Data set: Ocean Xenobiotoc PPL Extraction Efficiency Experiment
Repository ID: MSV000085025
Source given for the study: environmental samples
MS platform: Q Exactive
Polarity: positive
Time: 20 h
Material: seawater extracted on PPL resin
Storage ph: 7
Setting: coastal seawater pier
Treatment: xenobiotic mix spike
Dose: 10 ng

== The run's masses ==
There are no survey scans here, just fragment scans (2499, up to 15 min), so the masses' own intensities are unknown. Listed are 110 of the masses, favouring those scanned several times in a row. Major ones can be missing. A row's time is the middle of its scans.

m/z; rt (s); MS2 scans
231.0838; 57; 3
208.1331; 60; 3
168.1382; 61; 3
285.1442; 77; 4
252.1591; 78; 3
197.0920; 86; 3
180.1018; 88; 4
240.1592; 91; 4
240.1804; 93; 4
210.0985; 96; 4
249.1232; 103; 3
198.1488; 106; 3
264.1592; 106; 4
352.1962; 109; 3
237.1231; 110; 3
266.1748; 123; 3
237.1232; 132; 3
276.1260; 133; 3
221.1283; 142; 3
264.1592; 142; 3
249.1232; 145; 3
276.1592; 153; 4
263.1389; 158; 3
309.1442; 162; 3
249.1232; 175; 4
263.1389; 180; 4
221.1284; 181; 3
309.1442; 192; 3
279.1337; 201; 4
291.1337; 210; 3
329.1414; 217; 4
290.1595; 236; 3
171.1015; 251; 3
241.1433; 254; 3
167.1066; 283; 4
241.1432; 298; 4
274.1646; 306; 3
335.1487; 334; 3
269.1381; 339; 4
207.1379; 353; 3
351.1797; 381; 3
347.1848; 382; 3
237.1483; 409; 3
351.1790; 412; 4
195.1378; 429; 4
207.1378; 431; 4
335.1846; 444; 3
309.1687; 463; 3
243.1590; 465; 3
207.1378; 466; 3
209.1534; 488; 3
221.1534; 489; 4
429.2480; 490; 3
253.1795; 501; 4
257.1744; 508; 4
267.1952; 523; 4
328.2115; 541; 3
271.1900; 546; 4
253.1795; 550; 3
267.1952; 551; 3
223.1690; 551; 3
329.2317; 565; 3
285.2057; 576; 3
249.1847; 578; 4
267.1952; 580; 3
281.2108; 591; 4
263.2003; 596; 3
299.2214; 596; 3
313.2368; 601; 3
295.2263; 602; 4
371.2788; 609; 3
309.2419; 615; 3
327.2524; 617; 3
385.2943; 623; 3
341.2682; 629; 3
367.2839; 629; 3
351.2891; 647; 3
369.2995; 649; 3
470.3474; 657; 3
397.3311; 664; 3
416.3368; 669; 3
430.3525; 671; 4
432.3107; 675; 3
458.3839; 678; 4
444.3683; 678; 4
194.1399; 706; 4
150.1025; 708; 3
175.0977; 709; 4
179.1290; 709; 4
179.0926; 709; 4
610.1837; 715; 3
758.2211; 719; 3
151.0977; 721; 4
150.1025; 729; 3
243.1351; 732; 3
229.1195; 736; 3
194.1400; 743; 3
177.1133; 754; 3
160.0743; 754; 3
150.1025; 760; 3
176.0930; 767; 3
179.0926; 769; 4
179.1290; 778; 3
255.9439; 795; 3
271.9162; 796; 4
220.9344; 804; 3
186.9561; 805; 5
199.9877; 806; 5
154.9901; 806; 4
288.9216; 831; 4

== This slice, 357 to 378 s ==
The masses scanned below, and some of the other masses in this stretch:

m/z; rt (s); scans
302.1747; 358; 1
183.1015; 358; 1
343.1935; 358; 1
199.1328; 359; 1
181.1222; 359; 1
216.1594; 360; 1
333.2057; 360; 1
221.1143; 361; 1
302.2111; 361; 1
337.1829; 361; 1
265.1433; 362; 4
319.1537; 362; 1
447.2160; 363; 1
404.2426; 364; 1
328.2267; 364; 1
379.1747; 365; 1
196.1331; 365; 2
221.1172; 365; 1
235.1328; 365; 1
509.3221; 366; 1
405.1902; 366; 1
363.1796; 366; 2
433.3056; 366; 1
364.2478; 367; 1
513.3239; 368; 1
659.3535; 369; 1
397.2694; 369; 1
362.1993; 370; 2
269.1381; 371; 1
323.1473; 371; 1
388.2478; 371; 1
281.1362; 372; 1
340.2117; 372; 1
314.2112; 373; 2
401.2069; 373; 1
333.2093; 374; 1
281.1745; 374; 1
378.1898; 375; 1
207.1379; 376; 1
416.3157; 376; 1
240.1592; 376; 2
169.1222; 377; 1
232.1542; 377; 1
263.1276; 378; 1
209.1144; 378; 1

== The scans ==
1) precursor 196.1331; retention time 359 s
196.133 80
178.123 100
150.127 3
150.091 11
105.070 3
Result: Composition C11H18NO2+; not identified further.
Peaks:
  150.091: C9H12NO+ loss of C2H6O
  178.123: C11H16NO+ loss of H2O
  196.133: precursor

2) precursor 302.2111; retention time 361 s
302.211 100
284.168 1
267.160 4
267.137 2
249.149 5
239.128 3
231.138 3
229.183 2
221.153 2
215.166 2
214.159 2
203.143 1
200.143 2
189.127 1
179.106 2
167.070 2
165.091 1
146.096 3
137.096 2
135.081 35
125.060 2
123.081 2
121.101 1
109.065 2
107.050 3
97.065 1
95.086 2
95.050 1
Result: Composition C19H28NO2+; not identified further.
Peaks:
  95.086: C7H11+
  97.065: C6H9O+
  107.050: C7H7O+
  109.065: C7H9O+
  125.060: C7H9O2+
  135.081: C9H11O+
  137.096: C9H13O+
  146.096: C10H12N+
  179.106: C11H15O2+
  189.127: C13H17O+
  200.143: C14H18N+
  203.143: C14H19O+ loss of C5H9NO
  214.159: C15H20N+ loss of C4H8O2
  231.138: C15H19O2+ loss of C4H9N
  302.211: precursor

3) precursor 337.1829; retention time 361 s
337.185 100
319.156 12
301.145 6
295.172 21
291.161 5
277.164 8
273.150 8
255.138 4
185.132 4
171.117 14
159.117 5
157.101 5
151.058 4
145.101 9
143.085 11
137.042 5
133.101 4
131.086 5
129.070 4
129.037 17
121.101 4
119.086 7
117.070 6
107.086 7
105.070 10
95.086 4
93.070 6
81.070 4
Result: Mass differences fit C2H2O to 295.172. Candidate ion formulas, none certain: C19H29O3S+, score 0.70. If C19H29O3S+: peaks explained: 295.172 C17H27O2S+, 255.138 C17H19O2+, 185.132 C14H17+, 171.117 C13H15+, 159.117 C12H15+, 157.101 C12H13+, 151.058 C9H11S+, 145.101 C11H13+, 143.085 C11H11+, 137.042 C8H9S+, 131.086 C10H11+, 129.070 C10H9+, 129.037 C6H9OS+, 119.086 C9H11+, 117.070 C9H9+, 107.086 C8H11+, 105.070 C8H9+, 95.086 C7H11+, 93.070 C7H9+, 81.070 C6H9+.

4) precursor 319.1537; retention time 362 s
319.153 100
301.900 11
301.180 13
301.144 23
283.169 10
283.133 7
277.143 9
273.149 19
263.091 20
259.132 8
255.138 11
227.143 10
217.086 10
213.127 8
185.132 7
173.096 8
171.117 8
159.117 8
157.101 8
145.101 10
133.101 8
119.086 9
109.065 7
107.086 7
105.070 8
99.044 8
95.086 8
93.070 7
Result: Composition C18H23O5+; not identified further.
Peaks:
  93.070: C7H9+
  95.086: C7H11+
  99.044: C5H7O2+
  105.070: C8H9+
  107.086: C8H11+
  109.065: C7H9O+
  119.086: C9H11+
  145.101: C11H13+
  157.101: C12H13+
  159.117: C12H15+
  171.117: C13H15+
  173.096: C12H13O+
  185.132: C14H17+
  213.127: C15H17O+
  217.086: C13H13O3+
  227.143: C16H19O+ loss of C2H4O4
  255.138: C17H19O2+ loss of CH2O2 + H2O
  263.091: C14H15O5+ loss of C4H8
  273.149: C17H21O3+ loss of CH2O2
  277.143: C16H21O4+ loss of C2H2O
  283.133: C18H19O3+ loss of 2 H2O
  301.144: C18H21O4+ loss of H2O
  319.153: precursor

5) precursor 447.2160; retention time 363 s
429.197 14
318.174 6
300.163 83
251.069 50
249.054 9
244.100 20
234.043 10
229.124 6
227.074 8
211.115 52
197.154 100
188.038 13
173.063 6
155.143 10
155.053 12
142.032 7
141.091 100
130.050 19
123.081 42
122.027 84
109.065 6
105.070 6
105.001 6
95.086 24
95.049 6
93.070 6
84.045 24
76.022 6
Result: Best ion formula, uncertain: C20H35N2O7S+.
Peaks:
  76.022: C2H6NS+
  84.045: C4H6NO+
  93.070: C7H9+
  95.049: C6H7O+
  95.086: C7H11+
  105.001: C3H5O2S+
  105.070: C8H9+
  109.065: C7H9O+
  122.027: C3H8NO2S+
  130.050: C5H8NO3+
  141.091: C8H13O2+
  142.032: C6H8NOS+
  155.053: C8H11OS+
  155.143: C10H19O+
  173.063: C8H13O2S+
  188.038: C7H10NO3S+
  197.154: C12H21O2+
  211.115: C12H19OS+
  227.074: C11H15O3S+
  234.043: C8H12NO5S+
  244.100: C11H18NO3S+
  249.054: C8H13N2O5S+
  251.069: C8H15N2O5S+
  300.163: C15H26NO3S+
  318.174: C15H28NO4S+

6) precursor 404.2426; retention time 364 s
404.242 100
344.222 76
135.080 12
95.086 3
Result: Ion C23H34NO5+, likely [M+H]+ of C23H33NO5; structure open.
Peaks:
  135.080: C9H11O+
  344.222: C21H30NO3+ loss of C2H4O2
  404.242: precursor

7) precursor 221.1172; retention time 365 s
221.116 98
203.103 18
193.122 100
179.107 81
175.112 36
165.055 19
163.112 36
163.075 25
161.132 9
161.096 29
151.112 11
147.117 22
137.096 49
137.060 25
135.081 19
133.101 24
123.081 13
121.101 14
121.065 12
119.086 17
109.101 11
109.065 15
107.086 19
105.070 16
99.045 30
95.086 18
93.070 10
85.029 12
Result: Composition C13H17O3+; not identified further.
Peaks:
  85.029: C4H5O2+
  93.070: C7H9+
  95.086: C7H11+
  99.045: C5H7O2+
  105.070: C8H9+
  107.086: C8H11+
  109.065: C7H9O+
  109.101: C8H13+
  119.086: C9H11+
  121.065: C8H9O+
  135.081: C9H11O+ loss of C4H6O2
  137.060: C8H9O2+ loss of C5H8O
  137.096: C9H13O+ loss of C4H4O2
  147.117: C11H15+ loss of C2H2O3
  151.112: C10H15O+ loss of C3H2O2
  161.096: C11H13O+ loss of C2H4O2
  163.075: C10H11O2+ loss of C3H6O
  163.112: C11H15O+ loss of C2H2O2
  165.055: C9H9O3+ loss of C4H8
  175.112: C12H15O+ loss of CH2O2
  179.107: C11H15O2+ loss of C2H2O
  193.122: C12H17O2+ loss of CO
  221.116: precursor

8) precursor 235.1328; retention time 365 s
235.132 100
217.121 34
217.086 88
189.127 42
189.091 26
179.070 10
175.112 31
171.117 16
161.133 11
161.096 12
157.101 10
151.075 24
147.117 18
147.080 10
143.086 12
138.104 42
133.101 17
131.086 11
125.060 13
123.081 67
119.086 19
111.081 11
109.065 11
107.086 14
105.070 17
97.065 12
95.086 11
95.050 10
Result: Mass differences fit CH2O2 to 189.127, C2H6O to 189.091, C2H4O2 to 175.112, CH2O2 + H2O to 171.117. Fragments with one fitting formula: 171.117 C13H15+, 161.133 C12H17+, 147.117 C11H15+, 147.080 C10H11O+, 143.086 C11H11+, 131.086 C10H11+, 125.060 C7H9O2+, 119.086 C9H11+, 111.081 C7H11O+, 109.065 C7H9O+, 107.086 C8H11+, 105.070 C8H9+, 97.065 C6H9O+, 95.086 C7H11+, 95.050 C6H7O+.

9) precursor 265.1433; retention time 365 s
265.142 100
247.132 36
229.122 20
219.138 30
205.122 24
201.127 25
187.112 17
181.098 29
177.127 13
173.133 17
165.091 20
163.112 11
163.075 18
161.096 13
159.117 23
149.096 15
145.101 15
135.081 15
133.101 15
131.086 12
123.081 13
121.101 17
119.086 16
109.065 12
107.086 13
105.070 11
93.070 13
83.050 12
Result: Mass differences fit 2 H2O to 229.122, CH2O2 to 219.138, C2H4O2 to 205.122, CH2O2 + H2O to 201.127. Fragments with one fitting formula: 173.133 C13H17+, 163.112 C11H15O+, 161.096 C11H13O+, 159.117 C12H15+, 149.096 C10H13O+, 145.101 C11H13+, 135.081 C9H11O+, 131.086 C10H11+, 119.086 C9H11+, 109.065 C7H9O+, 107.086 C8H11+, 105.070 C8H9+, 93.070 C7H9+, 83.050 C5H7O+.

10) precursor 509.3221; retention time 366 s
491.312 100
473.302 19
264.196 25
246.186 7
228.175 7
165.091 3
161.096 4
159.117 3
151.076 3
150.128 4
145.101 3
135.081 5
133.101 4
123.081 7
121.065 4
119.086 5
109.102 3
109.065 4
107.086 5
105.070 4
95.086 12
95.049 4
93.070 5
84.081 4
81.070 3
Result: Best ion formula, uncertain: C27H45N2O7+.
Peaks:
  84.081: C5H10N+
  93.070: C7H9+
  95.049: C6H7O+
  95.086: C7H11+
  107.086: C8H11+
  119.086: C9H11+
  121.065: C8H9O+
  135.081: C9H11O+
  150.128: C10H16N+
  228.175: C16H22N+
  246.186: C16H24NO+
  264.196: C16H26NO2+
  473.302: C27H41N2O5+ loss of 2 H2O
  491.312: C27H43N2O6+ loss of H2O

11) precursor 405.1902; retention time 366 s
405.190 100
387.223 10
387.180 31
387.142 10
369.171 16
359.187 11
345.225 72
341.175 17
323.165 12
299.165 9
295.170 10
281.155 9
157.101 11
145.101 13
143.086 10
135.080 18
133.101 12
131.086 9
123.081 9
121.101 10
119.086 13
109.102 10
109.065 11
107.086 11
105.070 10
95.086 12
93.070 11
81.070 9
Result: Ion C22H29O7+, likely [M+H]+ of C22H28O7; structure open.
Peaks:
  81.070: C6H9+
  93.070: C7H9+
  95.086: C7H11+
  105.070: C8H9+
  107.086: C8H11+
  109.065: C7H9O+
  109.102: C8H13+
  119.086: C9H11+
  131.086: C10H11+
  135.080: C9H11O+
  143.086: C11H11+
  145.101: C11H13+
  157.101: C12H13+
  281.155: C19H21O2+
  295.170: C20H23O2+
  299.165: C19H23O3+
  323.165: C21H23O3+
  341.175: C21H25O4+ loss of CH2O2 + H2O
  359.187: C21H27O5+ loss of CH2O2
  369.171: C22H25O5+ loss of 2 H2O
  387.180: C22H27O6+ loss of H2O
  405.190: precursor

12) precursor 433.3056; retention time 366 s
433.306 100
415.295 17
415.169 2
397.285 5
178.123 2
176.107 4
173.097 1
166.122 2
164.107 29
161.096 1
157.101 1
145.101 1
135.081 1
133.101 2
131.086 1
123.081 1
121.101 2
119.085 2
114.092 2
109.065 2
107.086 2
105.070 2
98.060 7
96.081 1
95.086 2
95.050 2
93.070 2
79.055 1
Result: Composition C25H41N2O4+; not identified further.
Peaks:
  79.055: C6H7+
  93.070: C7H9+
  95.050: C6H7O+
  95.086: C7H11+
  96.081: C6H10N+
  98.060: C5H8NO+
  105.070: C8H9+
  107.086: C8H11+
  109.065: C7H9O+
  114.092: C6H12NO+
  119.085: C9H11+
  131.086: C10H11+
  135.081: C9H11O+
  145.101: C11H13+
  157.101: C12H13+
  161.096: C11H13O+
  164.107: C10H14NO+
  166.122: C10H16NO+
  173.097: C12H13O+
  176.107: C11H14NO+
  178.123: C11H16NO+
  397.285: C25H37N2O2+ loss of 2 H2O
  415.295: C25H39N2O3+ loss of H2O
  433.306: precursor

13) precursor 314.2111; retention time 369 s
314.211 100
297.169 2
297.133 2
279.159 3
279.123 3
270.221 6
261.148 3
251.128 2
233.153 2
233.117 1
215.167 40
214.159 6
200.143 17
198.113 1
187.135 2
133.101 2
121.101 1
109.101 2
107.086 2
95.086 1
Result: Composition C20H28NO2+; not identified further.
Peaks:
  107.086: C8H11+
  200.143: C14H18N+
  214.159: C15H20N+
  215.167: C15H21N+•
  270.221: C19H28N+ loss of CO2
  314.211: precursor

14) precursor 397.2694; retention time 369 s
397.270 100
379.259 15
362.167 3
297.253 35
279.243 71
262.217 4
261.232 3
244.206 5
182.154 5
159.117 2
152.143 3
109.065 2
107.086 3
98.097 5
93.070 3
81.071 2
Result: Ion C21H37N2O5+, likely [M+H]+ of C21H36N2O5; structure open.
Peaks:
  98.097: C6H12N+
  107.086: C8H11+
  152.143: C10H18N+
  182.154: C11H20NO+
  244.206: C17H26N+
  261.232: C17H29N2+
  262.217: C17H28NO+
  279.243: C17H31N2O+
  297.253: C17H33N2O2+
  379.259: C21H35N2O4+ loss of H2O
  397.270: precursor

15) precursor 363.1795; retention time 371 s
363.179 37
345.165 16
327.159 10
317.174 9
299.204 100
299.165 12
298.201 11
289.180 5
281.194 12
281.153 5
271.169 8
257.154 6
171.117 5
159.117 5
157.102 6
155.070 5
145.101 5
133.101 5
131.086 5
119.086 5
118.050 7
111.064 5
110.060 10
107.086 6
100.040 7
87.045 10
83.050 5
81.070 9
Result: Ion C20H27O6+, likely [M+H]+ of C20H26O6; structure open. Some main peaks are unassigned, so the spectrum may be mixed.

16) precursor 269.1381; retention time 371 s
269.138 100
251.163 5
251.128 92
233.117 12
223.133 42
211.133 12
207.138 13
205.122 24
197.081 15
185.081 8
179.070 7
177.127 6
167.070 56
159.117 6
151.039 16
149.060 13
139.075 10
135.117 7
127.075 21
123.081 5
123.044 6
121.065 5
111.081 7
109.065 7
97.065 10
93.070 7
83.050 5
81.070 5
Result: Ion C14H21O5+, likely [M+H]+ of C14H20O5; structure open.
Peaks:
  81.070: C6H9+
  83.050: C5H7O+
  93.070: C7H9+
  97.065: C6H9O+
  109.065: C7H9O+
  111.081: C7H11O+
  121.065: C8H9O+
  123.044: C7H7O2+
  127.075: C7H11O2+
  135.117: C10H15+
  139.075: C8H11O2+
  149.060: C9H9O2+
  151.039: C8H7O3+
  159.117: C12H15+
  167.070: C9H11O3+
  177.127: C12H17O+ loss of C2H4O4
  179.070: C10H11O3+ loss of C4H10O2
  185.081: C9H13O4+ loss of C5H8O
  197.081: C10H13O4+ loss of C4H8O
  205.122: C13H17O2+ loss of CH2O2 + H2O
  207.138: C13H19O2+ loss of CH2O3
  211.133: C12H19O3+ loss of C2H2O2
  223.133: C13H19O3+ loss of CH2O2
  233.117: C14H17O3+ loss of 2 H2O
  251.128: C14H19O4+ loss of H2O
  269.138: precursor

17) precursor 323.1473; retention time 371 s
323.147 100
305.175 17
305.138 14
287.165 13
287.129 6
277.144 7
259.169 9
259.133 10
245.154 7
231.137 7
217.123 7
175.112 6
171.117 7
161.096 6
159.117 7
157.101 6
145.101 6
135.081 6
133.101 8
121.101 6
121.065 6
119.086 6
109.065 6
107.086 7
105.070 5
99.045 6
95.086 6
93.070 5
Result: Mass differences fit H2O to 305.138, CH2O2 to 277.144, CH2O2 + H2O to 259.133, C6H10O5 to 161.096. Fragments with one fitting formula: 171.117 C13H15+, 161.096 C11H13O+, 159.117 C12H15+, 157.101 C12H13+, 145.101 C11H13+, 135.081 C9H11O+, 121.065 C8H9O+, 119.086 C9H11+, 109.065 C7H9O+, 107.086 C8H11+, 105.070 C8H9+, 99.045 C5H7O2+, 95.086 C7H11+, 93.070 C7H9+.

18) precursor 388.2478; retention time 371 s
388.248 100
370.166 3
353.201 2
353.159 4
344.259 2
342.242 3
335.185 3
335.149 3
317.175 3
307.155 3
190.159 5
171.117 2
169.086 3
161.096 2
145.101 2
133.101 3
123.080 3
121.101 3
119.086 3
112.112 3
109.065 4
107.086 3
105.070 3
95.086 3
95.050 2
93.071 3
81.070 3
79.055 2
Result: Ion C23H34NO4+, likely [M+H]+ of C23H33NO4; structure open.
Peaks:
  79.055: C6H7+
  81.070: C6H9+
  93.071: C7H9+
  95.050: C6H7O+
  95.086: C7H11+
  105.070: C8H9+
  107.086: C8H11+
  109.065: C7H9O+
  112.112: C7H14N+
  119.086: C9H11+
  145.101: C11H13+
  161.096: C11H13O+
  169.086: C9H13O3+
  171.117: C13H15+
  190.159: C13H20N+
  317.175: C19H25O4+ loss of C4H9N
  344.259: C22H34NO2+ loss of CO2
  388.248: precursor

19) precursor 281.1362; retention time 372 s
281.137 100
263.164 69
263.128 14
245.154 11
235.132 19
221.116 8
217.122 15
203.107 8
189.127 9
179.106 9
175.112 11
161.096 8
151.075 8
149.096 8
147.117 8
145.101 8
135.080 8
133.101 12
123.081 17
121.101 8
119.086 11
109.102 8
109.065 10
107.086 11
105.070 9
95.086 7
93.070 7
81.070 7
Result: Mass differences fit CH2O2 to 235.132, C2H4O2 to 221.116. Fragments with one fitting formula: 145.101 C11H13+, 119.086 C9H11+, 109.102 C8H13+, 109.065 C7H9O+, 107.086 C8H11+, 105.070 C8H9+, 95.086 C7H11+, 93.070 C7H9+, 81.070 C6H9+.

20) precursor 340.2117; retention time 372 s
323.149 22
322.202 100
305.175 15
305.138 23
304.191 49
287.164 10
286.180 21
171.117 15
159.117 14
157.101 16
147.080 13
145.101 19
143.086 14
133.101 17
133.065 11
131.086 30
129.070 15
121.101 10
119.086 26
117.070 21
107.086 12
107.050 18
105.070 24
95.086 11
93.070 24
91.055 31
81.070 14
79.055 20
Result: Composition C18H30NO5+; not identified further.
Peaks:
  79.055: C6H7+
  81.070: C6H9+
  91.055: C7H7+
  93.070: C7H9+
  95.086: C7H11+
  105.070: C8H9+
  107.050: C7H7O+
  107.086: C8H11+
  117.070: C9H9+
  119.086: C9H11+
  129.070: C10H9+
  131.086: C10H11+
  133.065: C9H9O+
  143.086: C11H11+
  145.101: C11H13+
  147.080: C10H11O+
  157.101: C12H13+
  159.117: C12H15+
  171.117: C13H15+
  286.180: C18H24NO2+ loss of 3 H2O
  287.164: C18H23O3+ loss of 2 H2O + NH3
  304.191: C18H26NO3+ loss of 2 H2O
  305.175: C18H25O4+ loss of H2O + NH3
  322.202: C18H28NO4+ loss of H2O

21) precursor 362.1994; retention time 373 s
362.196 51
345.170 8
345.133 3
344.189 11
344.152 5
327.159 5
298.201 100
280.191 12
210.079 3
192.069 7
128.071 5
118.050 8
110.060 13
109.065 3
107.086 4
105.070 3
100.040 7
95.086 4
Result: Candidate ion formulas, none certain: C17H32NO5S+, score 0.78. The first would be C17H31NO5S as [M+H]+. If C17H32NO5S+: assigned ions: 298.201 C16H28NO4+, 280.191 C16H26NO3+, 192.069 C7H14NO3S+, 128.071 C6H10NO2+, 118.050 C4H8NO3+, 110.060 C6H8NO+, 100.040 C4H6NO2+.

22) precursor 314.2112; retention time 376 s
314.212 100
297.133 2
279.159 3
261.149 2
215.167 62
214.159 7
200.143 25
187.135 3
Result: Ion C20H28NO2+, likely [M+H]+ of C20H27NO2; structure open.
Peaks:
  200.143: C14H18N+
  214.159: C15H20N+
  215.167: C15H21N+•
  314.212: precursor

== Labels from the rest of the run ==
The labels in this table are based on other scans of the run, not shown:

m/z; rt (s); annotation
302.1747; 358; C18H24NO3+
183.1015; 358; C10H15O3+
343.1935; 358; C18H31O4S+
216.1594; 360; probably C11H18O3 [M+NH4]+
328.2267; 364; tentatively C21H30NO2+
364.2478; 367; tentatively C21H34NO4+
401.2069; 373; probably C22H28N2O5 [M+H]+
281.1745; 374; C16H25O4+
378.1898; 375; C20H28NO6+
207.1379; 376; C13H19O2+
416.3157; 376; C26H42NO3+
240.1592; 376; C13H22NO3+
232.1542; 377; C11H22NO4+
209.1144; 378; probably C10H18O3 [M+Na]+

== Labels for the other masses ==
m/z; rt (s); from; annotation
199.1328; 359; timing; probably [M+H]+ of the molecule that gives 216.1594 (C11H18O3)
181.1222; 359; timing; probably [M+H-H2O]+ of the molecule that gives 216.1594 (C11H18O3)
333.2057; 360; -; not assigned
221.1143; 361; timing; probably [M+Na]+ of the molecule that gives 216.1594 (C11H18O3)
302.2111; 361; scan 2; C19H28NO2+
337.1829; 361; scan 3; not assigned
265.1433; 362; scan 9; not assigned
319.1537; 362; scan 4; C18H23O5+
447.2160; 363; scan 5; tentatively C20H35N2O7S+
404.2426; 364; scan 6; probably C23H33NO5 [M+H]+
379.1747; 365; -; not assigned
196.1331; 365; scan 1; C11H18NO2+
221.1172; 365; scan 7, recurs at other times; C13H17O3+ (perhaps background, or a peak's tail)
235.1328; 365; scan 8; not assigned
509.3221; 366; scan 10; tentatively C27H45N2O7+
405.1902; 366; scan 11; probably C22H28O7 [M+H]+
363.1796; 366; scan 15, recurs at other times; probably C20H26O6 [M+H]+ (the spectrum may be mixed) (perhaps background, or a peak's tail)
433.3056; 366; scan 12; C25H41N2O4+
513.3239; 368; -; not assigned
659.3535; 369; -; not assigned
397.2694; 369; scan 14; probably C21H36N2O5 [M+H]+
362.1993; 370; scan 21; not assigned
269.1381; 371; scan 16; probably C14H20O5 [M+H]+
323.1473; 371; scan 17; not assigned
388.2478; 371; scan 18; probably C23H33NO4 [M+H]+
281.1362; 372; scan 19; not assigned
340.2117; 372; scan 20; C18H30NO5+
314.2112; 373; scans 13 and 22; probably C20H27NO2 [M+H]+
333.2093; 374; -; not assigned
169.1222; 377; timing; probably [M+H-H2O]+ of the molecule that gives 209.1144 (C10H18O3)
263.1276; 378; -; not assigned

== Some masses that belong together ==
- At 360 s, 4 masses probably come from one molecule, C11H18O3: 216.1594 [M+NH4]+, 199.1328 [M+H]+, 221.1143 [M+Na]+ and 181.1222 [M+H-H2O]+.
- At 378 s, 2 masses probably come from one molecule, C10H18O3: 209.1144 [M+Na]+ and 169.1222 [M+H-H2O]+.